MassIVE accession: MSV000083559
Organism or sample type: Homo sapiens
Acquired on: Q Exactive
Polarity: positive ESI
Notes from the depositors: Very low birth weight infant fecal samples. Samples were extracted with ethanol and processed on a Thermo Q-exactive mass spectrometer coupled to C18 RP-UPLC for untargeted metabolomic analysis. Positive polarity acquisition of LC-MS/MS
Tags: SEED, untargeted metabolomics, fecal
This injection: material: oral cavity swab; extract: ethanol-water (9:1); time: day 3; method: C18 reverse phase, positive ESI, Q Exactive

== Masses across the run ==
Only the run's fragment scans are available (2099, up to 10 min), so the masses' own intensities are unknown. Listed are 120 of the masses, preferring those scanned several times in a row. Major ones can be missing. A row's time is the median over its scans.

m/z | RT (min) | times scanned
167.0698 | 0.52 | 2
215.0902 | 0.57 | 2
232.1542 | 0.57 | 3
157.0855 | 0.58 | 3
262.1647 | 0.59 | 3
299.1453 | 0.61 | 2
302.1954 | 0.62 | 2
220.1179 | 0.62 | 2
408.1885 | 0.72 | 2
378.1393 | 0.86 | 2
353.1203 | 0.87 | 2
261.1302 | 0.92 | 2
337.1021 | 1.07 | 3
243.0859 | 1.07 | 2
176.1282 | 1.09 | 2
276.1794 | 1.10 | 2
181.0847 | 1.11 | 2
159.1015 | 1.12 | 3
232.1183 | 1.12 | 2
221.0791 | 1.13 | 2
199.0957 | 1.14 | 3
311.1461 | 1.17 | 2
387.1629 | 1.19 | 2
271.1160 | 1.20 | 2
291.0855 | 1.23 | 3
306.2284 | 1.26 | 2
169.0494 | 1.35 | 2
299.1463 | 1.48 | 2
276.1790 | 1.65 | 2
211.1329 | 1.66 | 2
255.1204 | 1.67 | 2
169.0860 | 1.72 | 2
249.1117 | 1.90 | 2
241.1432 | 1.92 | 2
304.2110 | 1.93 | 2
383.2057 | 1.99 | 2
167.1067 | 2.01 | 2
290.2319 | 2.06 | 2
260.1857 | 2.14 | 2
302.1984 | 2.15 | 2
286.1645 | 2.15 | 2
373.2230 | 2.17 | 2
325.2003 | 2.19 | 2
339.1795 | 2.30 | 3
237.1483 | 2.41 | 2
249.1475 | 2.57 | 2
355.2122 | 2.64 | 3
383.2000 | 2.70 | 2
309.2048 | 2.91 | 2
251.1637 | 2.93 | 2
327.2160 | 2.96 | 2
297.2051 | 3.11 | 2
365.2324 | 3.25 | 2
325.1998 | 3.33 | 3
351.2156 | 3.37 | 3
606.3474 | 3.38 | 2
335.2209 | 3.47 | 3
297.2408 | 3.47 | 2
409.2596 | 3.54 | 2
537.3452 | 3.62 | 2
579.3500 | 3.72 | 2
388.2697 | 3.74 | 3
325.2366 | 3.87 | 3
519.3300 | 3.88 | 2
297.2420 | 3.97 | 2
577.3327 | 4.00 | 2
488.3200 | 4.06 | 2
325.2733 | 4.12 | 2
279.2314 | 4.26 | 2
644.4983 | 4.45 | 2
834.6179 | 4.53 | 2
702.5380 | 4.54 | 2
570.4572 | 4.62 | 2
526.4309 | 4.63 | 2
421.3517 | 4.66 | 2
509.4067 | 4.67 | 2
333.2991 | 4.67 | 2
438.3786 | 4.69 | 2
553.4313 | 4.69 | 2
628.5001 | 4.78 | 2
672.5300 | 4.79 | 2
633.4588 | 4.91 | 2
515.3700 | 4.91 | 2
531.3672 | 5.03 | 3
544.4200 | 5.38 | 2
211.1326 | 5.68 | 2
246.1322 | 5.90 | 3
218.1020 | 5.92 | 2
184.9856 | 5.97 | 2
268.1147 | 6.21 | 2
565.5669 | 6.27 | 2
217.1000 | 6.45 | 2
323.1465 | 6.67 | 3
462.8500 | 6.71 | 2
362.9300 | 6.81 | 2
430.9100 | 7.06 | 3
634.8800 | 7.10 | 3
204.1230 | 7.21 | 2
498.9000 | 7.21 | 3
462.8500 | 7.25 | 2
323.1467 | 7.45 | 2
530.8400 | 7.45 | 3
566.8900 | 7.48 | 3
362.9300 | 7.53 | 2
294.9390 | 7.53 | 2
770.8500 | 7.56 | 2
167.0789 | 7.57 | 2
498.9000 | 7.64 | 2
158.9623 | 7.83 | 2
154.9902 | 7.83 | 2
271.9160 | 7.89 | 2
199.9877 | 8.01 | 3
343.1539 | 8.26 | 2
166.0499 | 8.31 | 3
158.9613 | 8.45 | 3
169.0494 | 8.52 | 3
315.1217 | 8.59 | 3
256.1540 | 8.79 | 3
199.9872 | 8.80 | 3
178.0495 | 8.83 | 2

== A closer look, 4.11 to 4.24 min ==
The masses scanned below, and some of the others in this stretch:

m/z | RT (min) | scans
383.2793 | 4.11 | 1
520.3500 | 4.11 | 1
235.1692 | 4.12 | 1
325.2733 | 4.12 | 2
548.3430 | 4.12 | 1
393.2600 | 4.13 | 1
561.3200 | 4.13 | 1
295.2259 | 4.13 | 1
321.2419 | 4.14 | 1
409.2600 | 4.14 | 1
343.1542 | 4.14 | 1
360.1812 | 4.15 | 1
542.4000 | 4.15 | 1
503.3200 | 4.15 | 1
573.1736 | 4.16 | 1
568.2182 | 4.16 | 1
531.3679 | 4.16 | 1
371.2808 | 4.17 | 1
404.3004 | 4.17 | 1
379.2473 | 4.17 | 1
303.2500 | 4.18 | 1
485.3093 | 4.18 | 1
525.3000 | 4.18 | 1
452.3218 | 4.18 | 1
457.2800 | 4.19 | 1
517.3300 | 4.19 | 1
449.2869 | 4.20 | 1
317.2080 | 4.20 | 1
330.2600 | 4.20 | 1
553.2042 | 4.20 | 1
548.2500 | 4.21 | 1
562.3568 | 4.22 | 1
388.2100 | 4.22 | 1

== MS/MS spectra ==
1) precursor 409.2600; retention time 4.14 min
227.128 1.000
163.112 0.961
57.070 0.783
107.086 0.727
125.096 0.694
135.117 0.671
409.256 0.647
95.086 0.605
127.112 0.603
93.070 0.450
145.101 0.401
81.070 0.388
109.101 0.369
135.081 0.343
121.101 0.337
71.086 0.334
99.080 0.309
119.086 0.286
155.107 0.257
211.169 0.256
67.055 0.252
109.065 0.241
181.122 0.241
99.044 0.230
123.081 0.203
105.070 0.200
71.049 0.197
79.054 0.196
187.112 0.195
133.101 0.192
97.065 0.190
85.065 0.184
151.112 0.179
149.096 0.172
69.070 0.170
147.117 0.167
By mass alone: 147.117 C11H15+, 145.101 C11H13+, 135.117 C10H15+, 119.086 C9H11+, 109.101 C8H13+, 107.086 C8H11+, 105.070 C8H9+, 95.086 C7H11+, 93.070 C7H9+, 81.070 C6H9+, 79.054 C6H7+, 71.086 C5H11+, 69.070 C5H9+, 67.055 C5H7+, 57.070 C4H9+. Ranked ion formulas (unconfirmed): C23H37O6+ 0.24.

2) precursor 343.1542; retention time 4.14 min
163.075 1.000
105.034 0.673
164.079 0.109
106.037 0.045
[M+H]+ of C20H22O5; best candidate, uncertain: Di(propylene glycol) dibenzoate, CC(COCC(C)OC(=O)c1ccccc1)OC(=O)c1ccccc1. Class: Benzene and substituted derivatives.
Fragment ions:
  105.034: C7H5O+
  163.075: C10H11O2+
Chance of each structure for C20H22O5 [M+H]+:
  Di(propylene glycol) dibenzoate, CC(COCC(C)OC(=O)c1ccccc1)OC(=O)c1ccccc1, p=61%
  2-(2-benzoyloxypropoxy)propyl benzoate, CC(COC(=O)c1ccccc1)OCC(C)OC(=O)c1ccccc1, p=11%
  3-(3-benzoyloxypropoxy)propyl benzoate, O=C(OCCCOCCCOC(=O)c1ccccc1)c1ccccc1, p=10%
  2-(1-benzoyloxypropan-2-yloxy)propyl benzoate, CC(COC(=O)c1ccccc1)OC(C)COC(=O)c1ccccc1, p=9%
  not listed, p=9%

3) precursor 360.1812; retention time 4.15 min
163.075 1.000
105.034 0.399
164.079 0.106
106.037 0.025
[M+NH4]+ of C20H22O5; best candidate, uncertain: Di(propylene glycol) dibenzoate, CC(COCC(C)OC(=O)c1ccccc1)OC(=O)c1ccccc1. Class: Benzene and substituted derivatives.
Fragment ions:
  105.034: C7H5O+
  163.075: C10H11O2+
Chance of each structure for C20H22O5 [M+NH4]+:
  Di(propylene glycol) dibenzoate, CC(COCC(C)OC(=O)c1ccccc1)OC(=O)c1ccccc1, p=63%
  2-(2-benzoyloxypropoxy)propyl benzoate, CC(COC(=O)c1ccccc1)OCC(C)OC(=O)c1ccccc1, p=14%
  2-(1-benzoyloxypropan-2-yloxy)propyl benzoate, CC(COC(=O)c1ccccc1)OC(C)COC(=O)c1ccccc1, p=6%
  3-(3-benzoyloxypropoxy)propyl benzoate, O=C(OCCCOCCCOC(=O)c1ccccc1)c1ccccc1, p=4%
  not listed, p=13%

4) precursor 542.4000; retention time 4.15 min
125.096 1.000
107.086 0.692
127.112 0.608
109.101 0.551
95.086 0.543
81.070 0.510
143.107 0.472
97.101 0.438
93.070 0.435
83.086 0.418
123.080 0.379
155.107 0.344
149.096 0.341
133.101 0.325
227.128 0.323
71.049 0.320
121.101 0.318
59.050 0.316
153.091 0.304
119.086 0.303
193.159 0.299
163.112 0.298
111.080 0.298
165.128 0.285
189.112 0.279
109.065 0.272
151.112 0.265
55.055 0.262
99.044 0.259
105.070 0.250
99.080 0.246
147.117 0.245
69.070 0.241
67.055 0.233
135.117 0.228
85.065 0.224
C30H56NO7+; most likely C30H52O7 as [M+NH4]+. No structure assigned. This scan alone may not settle the call.
Fragment ions:
  55.055: C4H7+
  59.050: C3H7O+
  67.055: C5H7+
  69.070: C5H9+
  71.049: C4H7O+
  81.070: C6H9+
  83.086: C6H11+
  85.065: C5H9O+
  93.070: C7H9+
  95.086: C7H11+
  97.101: C7H13+
  99.044: C5H7O2+
  99.080: C6H11O+
  105.070: C8H9+
  107.086: C8H11+
  109.065: C7H9O+
  109.101: C8H13+
  111.080: C7H11O+
  119.086: C9H11+
  127.112: C8H15O+
  135.117: C10H15+
  143.107: C8H15O2+
  147.117: C11H15+
  151.112: C10H15O+
  155.107: C9H15O2+
  163.112: C11H15O+
  165.128: C11H17O+
  189.112: C9H17O4+
  193.159: C13H21O+
  227.128: C12H19O4+
Chance of each structure for C30H52O7 [M+NH4]+:
  Pseudodehydrothyrsiferol, C=C(CCC(O)C1(C)CCC(C(C)(C)O)O1)C1CCC2OC(C3(C)CCC(C(C)(C)O)O3)CCC2(C)O1, p=21%
  CC(CO)C1CCC(C)(C2CCC(C)(C3CCC(C4(C)CCC(C5(C)CCC(C(C)(C)O)O5)O4)O3)O2)O1, p=4%
  not listed, p=75%

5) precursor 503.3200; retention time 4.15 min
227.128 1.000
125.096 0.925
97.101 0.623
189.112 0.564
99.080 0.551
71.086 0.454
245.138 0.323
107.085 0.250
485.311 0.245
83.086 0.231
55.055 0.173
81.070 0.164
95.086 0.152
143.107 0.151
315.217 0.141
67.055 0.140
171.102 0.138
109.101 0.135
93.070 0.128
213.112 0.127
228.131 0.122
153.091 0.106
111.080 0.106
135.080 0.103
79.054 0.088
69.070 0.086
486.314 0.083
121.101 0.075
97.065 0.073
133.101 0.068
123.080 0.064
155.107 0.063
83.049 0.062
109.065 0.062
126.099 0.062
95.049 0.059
Ion formula probably C26H47O9+. This ion alone may not settle the call.
Fragment ions:
  55.055: C4H7+
  67.055: C5H7+
  69.070: C5H9+
  71.086: C5H11+
  79.054: C6H7+
  81.070: C6H9+
  83.049: C5H7O+
  83.086: C6H11+
  93.070: C7H9+
  95.049: C6H7O+
  95.086: C7H11+
  97.065: C6H9O+
  97.101: C7H13+
  99.080: C6H11O+
  107.085: C8H11+
  109.065: C7H9O+
  109.101: C8H13+
  111.080: C7H11O+
  143.107: C8H15O2+
  155.107: C9H15O2+
  171.102: C9H15O3+
  189.112: C9H17O4+
  213.112: C11H17O4+
  227.128: C12H19O4+
  245.138: C12H21O5+
  315.217: C17H31O5+
  485.311: C26H45O8+

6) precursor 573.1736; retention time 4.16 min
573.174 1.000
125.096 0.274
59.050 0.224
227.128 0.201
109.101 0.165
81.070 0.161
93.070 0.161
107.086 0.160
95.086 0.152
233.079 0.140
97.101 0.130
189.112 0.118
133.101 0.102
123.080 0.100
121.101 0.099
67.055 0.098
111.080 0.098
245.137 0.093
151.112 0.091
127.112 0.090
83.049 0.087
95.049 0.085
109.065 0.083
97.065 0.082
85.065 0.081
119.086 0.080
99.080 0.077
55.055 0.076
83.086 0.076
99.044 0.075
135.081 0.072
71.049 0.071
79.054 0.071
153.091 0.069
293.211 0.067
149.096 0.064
C30H30NaO10+; most likely C30H30O10 as [M+Na]+. No structure assigned. This scan alone may not settle the call.
Fragment ions:
  55.055: C4H7+
  59.050: C3H7O+
  67.055: C5H7+
  71.049: C4H7O+
  79.054: C6H7+
  81.070: C6H9+
  83.049: C5H7O+
  83.086: C6H11+
  85.065: C5H9O+
  93.070: C7H9+
  95.049: C6H7O+
  95.086: C7H11+
  97.065: C6H9O+
  97.101: C7H13+
  99.044: C5H7O2+
  99.080: C6H11O+
  107.086: C8H11+
  109.065: C7H9O+
  109.101: C8H13+
  111.080: C7H11O+
  119.086: C9H11+
  127.112: C8H15O+
  151.112: C10H15O+
  189.112: C9H17O4+
  227.128: C12H19O4+
  233.079: C11H14NaO4+
  573.174: C30H30NaO10+ (precursor)
Chance of each structure for C30H30O10 [M+Na]+:
  O=C(OCCOCCOC(=O)c1ccccc1C(=O)OCCOCCOC(=O)c1ccccc1)c1ccccc1 (in silico), p=16%
  not listed, p=84%

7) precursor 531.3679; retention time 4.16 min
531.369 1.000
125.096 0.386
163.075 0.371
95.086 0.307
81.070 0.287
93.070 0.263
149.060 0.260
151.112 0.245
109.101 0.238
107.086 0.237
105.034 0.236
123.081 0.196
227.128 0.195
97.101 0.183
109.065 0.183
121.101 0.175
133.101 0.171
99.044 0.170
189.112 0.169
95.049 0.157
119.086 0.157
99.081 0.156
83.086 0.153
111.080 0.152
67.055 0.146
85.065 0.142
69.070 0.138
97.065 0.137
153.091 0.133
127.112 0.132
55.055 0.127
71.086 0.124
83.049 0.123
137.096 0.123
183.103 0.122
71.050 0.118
C30H52NaO6+; most likely C30H52O6 as [M+Na]+. No structure assigned.
Fragment ions:
  55.055: C4H7+
  67.055: C5H7+
  69.070: C5H9+
  71.050: C4H7O+
  71.086: C5H11+
  81.070: C6H9+
  83.049: C5H7O+
  83.086: C6H11+
  85.065: C5H9O+
  93.070: C7H9+
  95.049: C6H7O+
  95.086: C7H11+
  97.065: C6H9O+
  97.101: C7H13+
  99.044: C5H7O2+
  99.081: C6H11O+
  105.034: C7H5O+
  107.086: C8H11+
  109.065: C7H9O+
  109.101: C8H13+
  111.080: C7H11O+
  119.086: C9H11+
  127.112: C8H15O+
  149.060: C9H9O2+
  151.112: C10H15O+
  163.075: C10H11O2+
  183.103: C10H15O3+
  189.112: C9H17O4+
  227.128: C12H19O4+
  531.369: C30H52NaO6+ (precursor)
Chance of each structure for C30H52O6 [M+Na]+:
  CC(C)=CCCC1(C)OC(C)(C2CCC(C3(C)CCC(C4(C)CCC(C(C)(C)O)O4)O3)O2)CCC1O, p=21%
  CC(C)=CCCC(C)(O)C1CCC(C)(C2CCC(C3(C)CCC(C4(C)CCC(C(C)(C)O)O4)O3)O2)O1, p=5%
  not listed, p=74%

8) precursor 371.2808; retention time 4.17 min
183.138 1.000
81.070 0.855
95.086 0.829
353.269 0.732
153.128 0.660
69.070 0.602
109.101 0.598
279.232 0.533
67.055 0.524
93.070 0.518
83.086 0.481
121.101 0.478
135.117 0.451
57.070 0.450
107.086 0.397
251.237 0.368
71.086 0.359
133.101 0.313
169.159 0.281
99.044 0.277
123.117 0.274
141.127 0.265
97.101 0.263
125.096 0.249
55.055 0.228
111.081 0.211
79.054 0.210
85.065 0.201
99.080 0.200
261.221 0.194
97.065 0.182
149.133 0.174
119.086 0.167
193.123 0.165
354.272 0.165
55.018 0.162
Tentatively the lipid MG 18:2;O (C21H38O5, [M+H]+).
Fragment ions:
  55.018: C3H3O+
  55.055: C4H7+
  57.070: C4H9+
  67.055: C5H7+
  69.070: C5H9+
  71.086: C5H11+
  79.054: C6H7+
  81.070: C6H9+
  83.086: C6H11+
  85.065: C5H9O+
  93.070: C7H9+
  95.086: C7H11+
  97.065: C6H9O+
  97.101: C7H13+
  99.044: C5H7O2+
  99.080: C6H11O+
  107.086: C8H11+
  109.101: C8H13+
  111.081: C7H11O+
  119.086: C9H11+
  123.117: C9H15+
  135.117: C10H15+
  141.127: C9H17O+
  149.133: C11H17+
  153.128: C10H17O+
  169.159: C11H21O+
  183.138: C11H19O2+
  193.123: C12H17O2+
  251.237: C17H31O+
  261.221: C18H29O+
  279.232: C18H31O2+
  353.269: C21H37O4+

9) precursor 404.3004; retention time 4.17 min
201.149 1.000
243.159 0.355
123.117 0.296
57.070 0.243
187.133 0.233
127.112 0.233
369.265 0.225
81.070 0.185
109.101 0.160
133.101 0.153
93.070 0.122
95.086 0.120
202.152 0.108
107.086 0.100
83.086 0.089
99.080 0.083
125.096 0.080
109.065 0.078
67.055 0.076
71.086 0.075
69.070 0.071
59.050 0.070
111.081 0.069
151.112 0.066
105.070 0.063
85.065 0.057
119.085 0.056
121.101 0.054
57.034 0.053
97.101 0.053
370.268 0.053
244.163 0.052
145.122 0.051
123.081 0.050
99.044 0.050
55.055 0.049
Ion formula probably C21H42NO6+.
Fragment ions:
  55.055: C4H7+
  57.034: C3H5O+
  57.070: C4H9+
  59.050: C3H7O+
  67.055: C5H7+
  69.070: C5H9+
  71.086: C5H11+
  81.070: C6H9+
  83.086: C6H11+
  85.065: C5H9O+
  93.070: C7H9+
  95.086: C7H11+
  97.101: C7H13+
  99.044: C5H7O2+
  99.080: C6H11O+
  105.070: C8H9+
  107.086: C8H11+
  109.065: C7H9O+
  109.101: C8H13+
  111.081: C7H11O+
  119.085: C9H11+
  123.117: C9H15+
  127.112: C8H15O+
  145.122: C8H17O2+
  151.112: C10H15O+
  187.133: C10H19O3+
  201.149: C11H21O3+
  243.159: C13H23O4+
  369.265: C21H37O5+

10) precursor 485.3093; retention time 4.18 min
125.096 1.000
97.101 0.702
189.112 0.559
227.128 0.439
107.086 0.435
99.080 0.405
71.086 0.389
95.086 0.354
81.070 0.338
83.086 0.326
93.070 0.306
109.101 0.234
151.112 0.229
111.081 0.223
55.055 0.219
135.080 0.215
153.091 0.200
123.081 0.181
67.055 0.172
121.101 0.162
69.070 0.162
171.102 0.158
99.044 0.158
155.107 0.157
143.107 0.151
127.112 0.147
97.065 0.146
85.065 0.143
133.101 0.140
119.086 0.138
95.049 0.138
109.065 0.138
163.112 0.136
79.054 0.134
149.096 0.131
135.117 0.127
Ion formula probably C26H45O8+. This spectrum alone may not be enough to confirm it.
Fragment ions:
  55.055: C4H7+
  67.055: C5H7+
  69.070: C5H9+
  71.086: C5H11+
  79.054: C6H7+
  81.070: C6H9+
  83.086: C6H11+
  85.065: C5H9O+
  93.070: C7H9+
  95.049: C6H7O+
  95.086: C7H11+
  97.065: C6H9O+
  97.101: C7H13+
  99.044: C5H7O2+
  99.080: C6H11O+
  107.086: C8H11+
  109.065: C7H9O+
  109.101: C8H13+
  111.081: C7H11O+
  119.086: C9H11+
  127.112: C8H15O+
  135.117: C10H15+
  143.107: C8H15O2+
  151.112: C10H15O+
  155.107: C9H15O2+
  163.112: C11H15O+
  171.102: C9H15O3+
  189.112: C9H17O4+
  227.128: C12H19O4+

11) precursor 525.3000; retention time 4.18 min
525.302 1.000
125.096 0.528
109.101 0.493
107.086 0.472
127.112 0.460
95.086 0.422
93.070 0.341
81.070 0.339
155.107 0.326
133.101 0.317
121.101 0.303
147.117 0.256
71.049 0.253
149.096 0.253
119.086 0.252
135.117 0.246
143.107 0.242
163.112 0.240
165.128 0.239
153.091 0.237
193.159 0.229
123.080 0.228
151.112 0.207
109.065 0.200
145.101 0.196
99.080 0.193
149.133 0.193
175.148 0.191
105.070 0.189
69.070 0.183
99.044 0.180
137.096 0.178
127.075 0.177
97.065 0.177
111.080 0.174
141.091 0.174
By mass alone: 149.133 C11H17+, 147.117 C11H15+, 145.101 C11H13+, 135.117 C10H15+, 119.086 C9H11+, 109.101 C8H13+, 107.086 C8H11+, 105.070 C8H9+, 95.086 C7H11+, 93.070 C7H9+, 81.070 C6H9+, 69.070 C5H9+. Ranked ion formulas (unconfirmed): C35H41O4+ 0.14.

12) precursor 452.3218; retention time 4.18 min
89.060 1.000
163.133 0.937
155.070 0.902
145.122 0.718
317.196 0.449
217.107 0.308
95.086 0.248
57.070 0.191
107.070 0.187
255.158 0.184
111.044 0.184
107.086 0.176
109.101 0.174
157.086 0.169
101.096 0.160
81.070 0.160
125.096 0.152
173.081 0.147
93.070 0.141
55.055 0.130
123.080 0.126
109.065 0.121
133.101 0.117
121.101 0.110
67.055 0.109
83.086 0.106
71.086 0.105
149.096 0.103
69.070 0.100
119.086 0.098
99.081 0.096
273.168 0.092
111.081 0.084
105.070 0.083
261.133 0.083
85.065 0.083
[M+NH4]+ of C22H42O8; best candidate, uncertain: Bis[2-(2-butoxyethoxy)ethyl] hexandioate, CCCCOCCOCCOC(=O)CCCCC(=O)OCCOCCOCCCC.
Fragment ions:
  55.055: C4H7+
  57.070: C4H9+
  67.055: C5H7+
  69.070: C5H9+
  71.086: C5H11+
  81.070: C6H9+
  83.086: C6H11+
  85.065: C5H9O+
  89.060: C4H9O2+
  93.070: C7H9+
  95.086: C7H11+
  99.081: C6H11O+
  101.096: C6H13O+
  105.070: C8H9+
  107.070: C4H11O3+
  107.086: C8H11+
  109.065: C7H9O+
  109.101: C8H13+
  111.044: C6H7O2+
  111.081: C7H11O+
  119.086: C9H11+
  145.122: C8H17O2+
  155.070: C8H11O3+
  157.086: C8H13O3+
  163.133: C8H19O3+
  173.081: C8H13O4+
  217.107: C10H17O5+
Chance of each structure for C22H42O8 [M+NH4]+:
  Bis[2-(2-butoxyethoxy)ethyl] hexandioate, CCCCOCCOCCOC(=O)CCCCC(=O)OCCOCCOCCCC, p=68%
  bis[2-(2-butoxyethoxy)ethyl] 2-propylpropanedioate, CCCCOCCOCCOC(=O)C(CCC)C(=O)OCCOCCOCCCC, p=3%
  not listed, p=29%

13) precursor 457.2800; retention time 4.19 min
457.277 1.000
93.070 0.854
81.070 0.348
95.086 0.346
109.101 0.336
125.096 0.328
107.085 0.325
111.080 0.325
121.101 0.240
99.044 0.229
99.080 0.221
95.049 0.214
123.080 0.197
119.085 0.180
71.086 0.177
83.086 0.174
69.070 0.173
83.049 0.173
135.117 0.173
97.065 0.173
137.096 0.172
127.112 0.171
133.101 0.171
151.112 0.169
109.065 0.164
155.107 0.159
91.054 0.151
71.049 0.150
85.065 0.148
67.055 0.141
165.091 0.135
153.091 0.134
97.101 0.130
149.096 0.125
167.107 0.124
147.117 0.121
Appears at about the same time as scan 12, and together they fit one molecule, C22H42O8, as [M+NH4]+ there and [M+Na]+ here. Tentatively Bis[2-(2-butoxyethoxy)ethyl] hexandioate, CCCCOCCOCCOC(=O)CCCCC(=O)OCCOCCOCCCC or a related isomer (C22H42O8, [M+Na]+). This ion alone may not settle the call.
Fragment ions:
  67.055: C5H7+
  69.070: C5H9+
  71.049: C4H7O+
  71.086: C5H11+
  81.070: C6H9+
  83.049: C5H7O+
  83.086: C6H11+
  85.065: C5H9O+
  91.054: C7H7+
  93.070: C7H9+
  95.049: C6H7O+
  95.086: C7H11+
  97.065: C6H9O+
  97.101: C7H13+
  99.044: C5H7O2+
  99.080: C6H11O+
  107.085: C8H11+
  109.065: C7H9O+
  109.101: C8H13+
  111.080: C7H11O+
  119.085: C9H11+
  127.112: C8H15O+
  135.117: C10H15+
  147.117: C11H15+
  151.112: C10H15O+
  155.107: C9H15O2+
  165.091: C10H13O2+
  167.107: C10H15O2+
  457.277: C22H42NaO8+ (precursor)

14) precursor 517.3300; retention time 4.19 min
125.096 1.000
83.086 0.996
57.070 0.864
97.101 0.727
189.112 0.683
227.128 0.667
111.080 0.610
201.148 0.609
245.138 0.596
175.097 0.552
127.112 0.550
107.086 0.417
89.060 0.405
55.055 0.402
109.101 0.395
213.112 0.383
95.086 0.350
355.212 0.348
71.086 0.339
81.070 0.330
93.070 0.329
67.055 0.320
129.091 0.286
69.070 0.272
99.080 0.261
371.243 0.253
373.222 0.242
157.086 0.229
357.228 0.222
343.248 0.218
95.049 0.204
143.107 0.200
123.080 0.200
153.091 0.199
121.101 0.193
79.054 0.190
By mass alone: 109.101 C8H13+, 107.086 C8H11+, 97.101 C7H13+, 95.086 C7H11+, 93.070 C7H9+, 89.060 C4H9O2+, 83.086 C6H11+, 81.070 C6H9+, 79.054 C6H7+, 71.086 C5H11+, 69.070 C5H9+, 67.055 C5H7+, 57.070 C4H9+, 55.055 C4H7+. Possible markers: 89.060 (polyethylene glycol unit). Ranked ion formulas (unconfirmed): C26H49N2O6S+ 0.33; C27H50O7P+ 0.15.

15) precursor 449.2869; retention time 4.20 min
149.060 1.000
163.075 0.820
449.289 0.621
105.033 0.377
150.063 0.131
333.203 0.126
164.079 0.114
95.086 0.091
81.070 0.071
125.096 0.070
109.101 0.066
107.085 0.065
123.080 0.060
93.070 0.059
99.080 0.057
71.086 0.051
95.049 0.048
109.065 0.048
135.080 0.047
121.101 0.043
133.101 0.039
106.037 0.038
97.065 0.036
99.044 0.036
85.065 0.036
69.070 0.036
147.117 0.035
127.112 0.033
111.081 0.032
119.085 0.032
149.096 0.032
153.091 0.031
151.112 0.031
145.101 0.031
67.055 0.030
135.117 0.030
Ion formula probably C24H42NaO6+.
Fragment ions:
  71.086: C5H11+
  81.070: C6H9+
  93.070: C7H9+
  95.049: C6H7O+
  95.086: C7H11+
  99.080: C6H11O+
  105.033: C7H5O+
  107.085: C8H11+
  109.065: C7H9O+
  109.101: C8H13+
  149.060: C9H9O2+
  163.075: C10H11O2+
  333.203: C18H30NaO4+
  449.289: C24H42NaO6+ (precursor)

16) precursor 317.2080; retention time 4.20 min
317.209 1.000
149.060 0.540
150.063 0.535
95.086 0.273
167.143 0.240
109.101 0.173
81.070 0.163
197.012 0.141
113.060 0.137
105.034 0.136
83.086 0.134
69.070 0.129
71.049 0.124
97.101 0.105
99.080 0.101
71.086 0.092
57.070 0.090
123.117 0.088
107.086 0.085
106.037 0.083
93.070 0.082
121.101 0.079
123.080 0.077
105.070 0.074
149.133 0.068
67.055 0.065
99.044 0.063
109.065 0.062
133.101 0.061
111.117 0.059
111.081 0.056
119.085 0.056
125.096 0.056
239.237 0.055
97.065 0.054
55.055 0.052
Ion formula probably C20H29O3+. This scan alone may not settle the call.
Fragment ions:
  55.055: C4H7+
  57.070: C4H9+
  67.055: C5H7+
  69.070: C5H9+
  71.049: C4H7O+
  71.086: C5H11+
  81.070: C6H9+
  83.086: C6H11+
  93.070: C7H9+
  95.086: C7H11+
  97.065: C6H9O+
  97.101: C7H13+
  99.044: C5H7O2+
  99.080: C6H11O+
  105.034: C7H5O+
  105.070: C8H9+
  107.086: C8H11+
  109.065: C7H9O+
  109.101: C8H13+
  111.081: C7H11O+
  111.117: C8H15+
  113.060: C6H9O2+
  119.085: C9H11+
  123.117: C9H15+
  149.060: C9H9O2+
  149.133: C11H17+
  167.143: C11H19O+
  317.209: C20H29O3+ (precursor)

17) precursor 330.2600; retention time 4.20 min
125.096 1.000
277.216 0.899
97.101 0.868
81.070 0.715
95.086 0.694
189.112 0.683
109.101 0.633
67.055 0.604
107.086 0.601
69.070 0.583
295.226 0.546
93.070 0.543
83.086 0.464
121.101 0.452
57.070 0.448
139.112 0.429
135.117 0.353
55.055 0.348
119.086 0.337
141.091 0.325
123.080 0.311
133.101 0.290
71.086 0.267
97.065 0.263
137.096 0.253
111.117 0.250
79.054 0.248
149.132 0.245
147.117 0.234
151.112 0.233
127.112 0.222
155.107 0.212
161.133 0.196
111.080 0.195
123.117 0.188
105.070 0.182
Ion formula probably C16H37NNaO4+. This ion alone may not settle the call.
Fragment ions:
  55.055: C4H7+
  57.070: C4H9+
  67.055: C5H7+
  69.070: C5H9+
  71.086: C5H11+
  79.054: C6H7+
  81.070: C6H9+
  83.086: C6H11+
  93.070: C7H9+
  95.086: C7H11+
  97.065: C6H9O+
  97.101: C7H13+
  105.070: C8H9+
  107.086: C8H11+
  109.101: C8H13+
  111.080: C7H11O+
  111.117: C8H15+
  119.086: C9H11+
  123.117: C9H15+
  127.112: C8H15O+
  135.117: C10H15+
  139.112: C9H15O+
  141.091: C8H13O2+
  147.117: C11H15+
  149.132: C11H17+
  151.112: C10H15O+
  155.107: C9H15O2+
  161.133: C12H17+

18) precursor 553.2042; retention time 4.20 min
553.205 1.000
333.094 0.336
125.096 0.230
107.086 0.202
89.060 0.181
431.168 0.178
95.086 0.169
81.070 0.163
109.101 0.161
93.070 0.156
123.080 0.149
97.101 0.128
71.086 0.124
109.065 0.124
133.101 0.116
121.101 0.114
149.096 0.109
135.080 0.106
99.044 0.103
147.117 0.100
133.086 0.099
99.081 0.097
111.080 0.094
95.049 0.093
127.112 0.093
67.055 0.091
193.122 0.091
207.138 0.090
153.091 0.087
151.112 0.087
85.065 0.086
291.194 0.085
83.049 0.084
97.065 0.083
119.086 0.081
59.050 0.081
Ion formula probably C28H34NaO10+. This scan alone may not settle the call.
Fragment ions:
  59.050: C3H7O+
  67.055: C5H7+
  71.086: C5H11+
  81.070: C6H9+
  83.049: C5H7O+
  85.065: C5H9O+
  89.060: C4H9O2+
  93.070: C7H9+
  95.049: C6H7O+
  95.086: C7H11+
  97.065: C6H9O+
  97.101: C7H13+
  99.044: C5H7O2+
  99.081: C6H11O+
  107.086: C8H11+
  109.065: C7H9O+
  109.101: C8H13+
  111.080: C7H11O+
  119.086: C9H11+
  127.112: C8H15O+
  147.117: C11H15+
  151.112: C10H15O+
  193.122: C12H17O2+
  207.138: C13H19O2+
  553.205: C28H34NaO10+ (precursor)

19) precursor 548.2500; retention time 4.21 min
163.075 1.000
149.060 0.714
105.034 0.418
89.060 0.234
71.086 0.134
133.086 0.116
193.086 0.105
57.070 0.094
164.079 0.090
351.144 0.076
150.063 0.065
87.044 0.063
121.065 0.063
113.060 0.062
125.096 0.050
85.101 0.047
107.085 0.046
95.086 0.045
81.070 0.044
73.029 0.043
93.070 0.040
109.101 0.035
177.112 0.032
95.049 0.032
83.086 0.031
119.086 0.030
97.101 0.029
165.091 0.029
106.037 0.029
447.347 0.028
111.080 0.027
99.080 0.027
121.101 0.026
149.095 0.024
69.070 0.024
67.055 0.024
C28H38NO10+; most likely C28H34O10 as [M+NH4]+. No structure assigned. Class: Benzene and substituted derivatives. This scan alone may not settle the call.
Fragment ions:
  57.070: C4H9+
  71.086: C5H11+
  73.029: C3H5O2+
  81.070: C6H9+
  85.101: C6H13+
  87.044: C4H7O2+
  89.060: C4H9O2+
  93.070: C7H9+
  95.086: C7H11+
  105.034: C7H5O+
  107.085: C8H11+
  113.060: C6H9O2+
  121.065: C8H9O+
  149.060: C9H9O2+
  163.075: C10H11O2+
  193.086: C11H13O3+
  351.144: C18H23O7+

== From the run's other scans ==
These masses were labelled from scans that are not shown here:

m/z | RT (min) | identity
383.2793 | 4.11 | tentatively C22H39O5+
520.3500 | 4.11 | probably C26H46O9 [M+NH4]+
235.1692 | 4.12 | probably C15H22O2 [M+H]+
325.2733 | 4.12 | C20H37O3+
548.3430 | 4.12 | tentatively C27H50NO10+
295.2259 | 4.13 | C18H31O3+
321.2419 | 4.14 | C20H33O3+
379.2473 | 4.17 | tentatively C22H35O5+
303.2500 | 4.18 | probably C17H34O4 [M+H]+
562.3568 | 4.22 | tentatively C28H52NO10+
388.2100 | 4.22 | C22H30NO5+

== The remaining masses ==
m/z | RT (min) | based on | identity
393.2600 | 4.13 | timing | probably [M+Na]+ of the molecule that gives 371.2808 (tentatively MG 18:2;O)
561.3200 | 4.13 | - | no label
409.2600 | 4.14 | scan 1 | no label
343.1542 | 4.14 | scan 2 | tentatively Di(propylene glycol) dibenzoate, C20H22O5 [M+H]+, usually a lab contaminant
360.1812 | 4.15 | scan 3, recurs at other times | tentatively Di(propylene glycol) dibenzoate, C20H22O5 [M+NH4]+, usually a lab contaminant (perhaps background, or a peak's tail)
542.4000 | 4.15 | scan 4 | probably C30H52O7 [M+NH4]+
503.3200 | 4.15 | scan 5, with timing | probably [M+H]+ of the molecule that gives 520.3500 (C26H46O9)
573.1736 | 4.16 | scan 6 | probably C30H30O10 [M+Na]+
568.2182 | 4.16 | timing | probably [M+NH4]+ of the molecule that gives 573.1736 (C30H30O10)
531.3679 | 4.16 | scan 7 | probably C30H52O6 [M+Na]+
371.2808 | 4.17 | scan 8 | tentatively MG 18:2;O, C21H38O5 [M+H]+
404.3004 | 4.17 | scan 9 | tentatively C21H42NO6+
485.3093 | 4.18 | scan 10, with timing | probably [M+H-H2O]+ of the molecule that gives 520.3500 (C26H46O9)
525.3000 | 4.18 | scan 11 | no label
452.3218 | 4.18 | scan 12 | tentatively Bis[2-(2-butoxyethoxy)ethyl] hexandioate, C22H42O8 [M+NH4]+, usually a lab contaminant
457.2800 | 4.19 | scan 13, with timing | probably [M+Na]+ of the molecule that gives 452.3218 (tentatively Bis[2-(2-butoxyethoxy)ethyl] hexandioate), usually a lab contaminant
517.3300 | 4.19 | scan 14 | no label
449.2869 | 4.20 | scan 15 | tentatively C24H42NaO6+
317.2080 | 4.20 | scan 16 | tentatively C20H29O3+
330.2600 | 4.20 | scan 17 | tentatively C16H37NNaO4+
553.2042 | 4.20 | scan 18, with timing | probably [M+Na]+ of the molecule that gives 548.2500 (C28H34O10)
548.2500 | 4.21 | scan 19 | probably C28H34O10 [M+NH4]+

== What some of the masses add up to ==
- At 4.11 min, 3 masses probably come from one molecule, C26H46O9: 520.3500 [M+NH4]+, 503.3200 [M+H]+ and 485.3093 [M+H-H2O]+.
- At 4.16 min, 2 masses probably come from one molecule, C30H30O10: 573.1736 [M+Na]+ and 568.2182 [M+NH4]+.
- At 4.17 min, 2 masses probably come from one molecule, tentatively MG 18:2;O (C21H38O5): 371.2808 [M+H]+ and 393.2600 [M+Na]+.
- At 4.18 min, 2 masses probably come from one molecule, tentatively Bis[2-(2-butoxyethoxy)ethyl] hexandioate (C22H42O8), usually a lab contaminant: 452.3218 [M+NH4]+ and 457.2800 [M+Na]+.
- At 4.21 min, 2 masses probably come from one molecule, C28H34O10: 548.2500 [M+NH4]+ and 553.2042 [M+Na]+.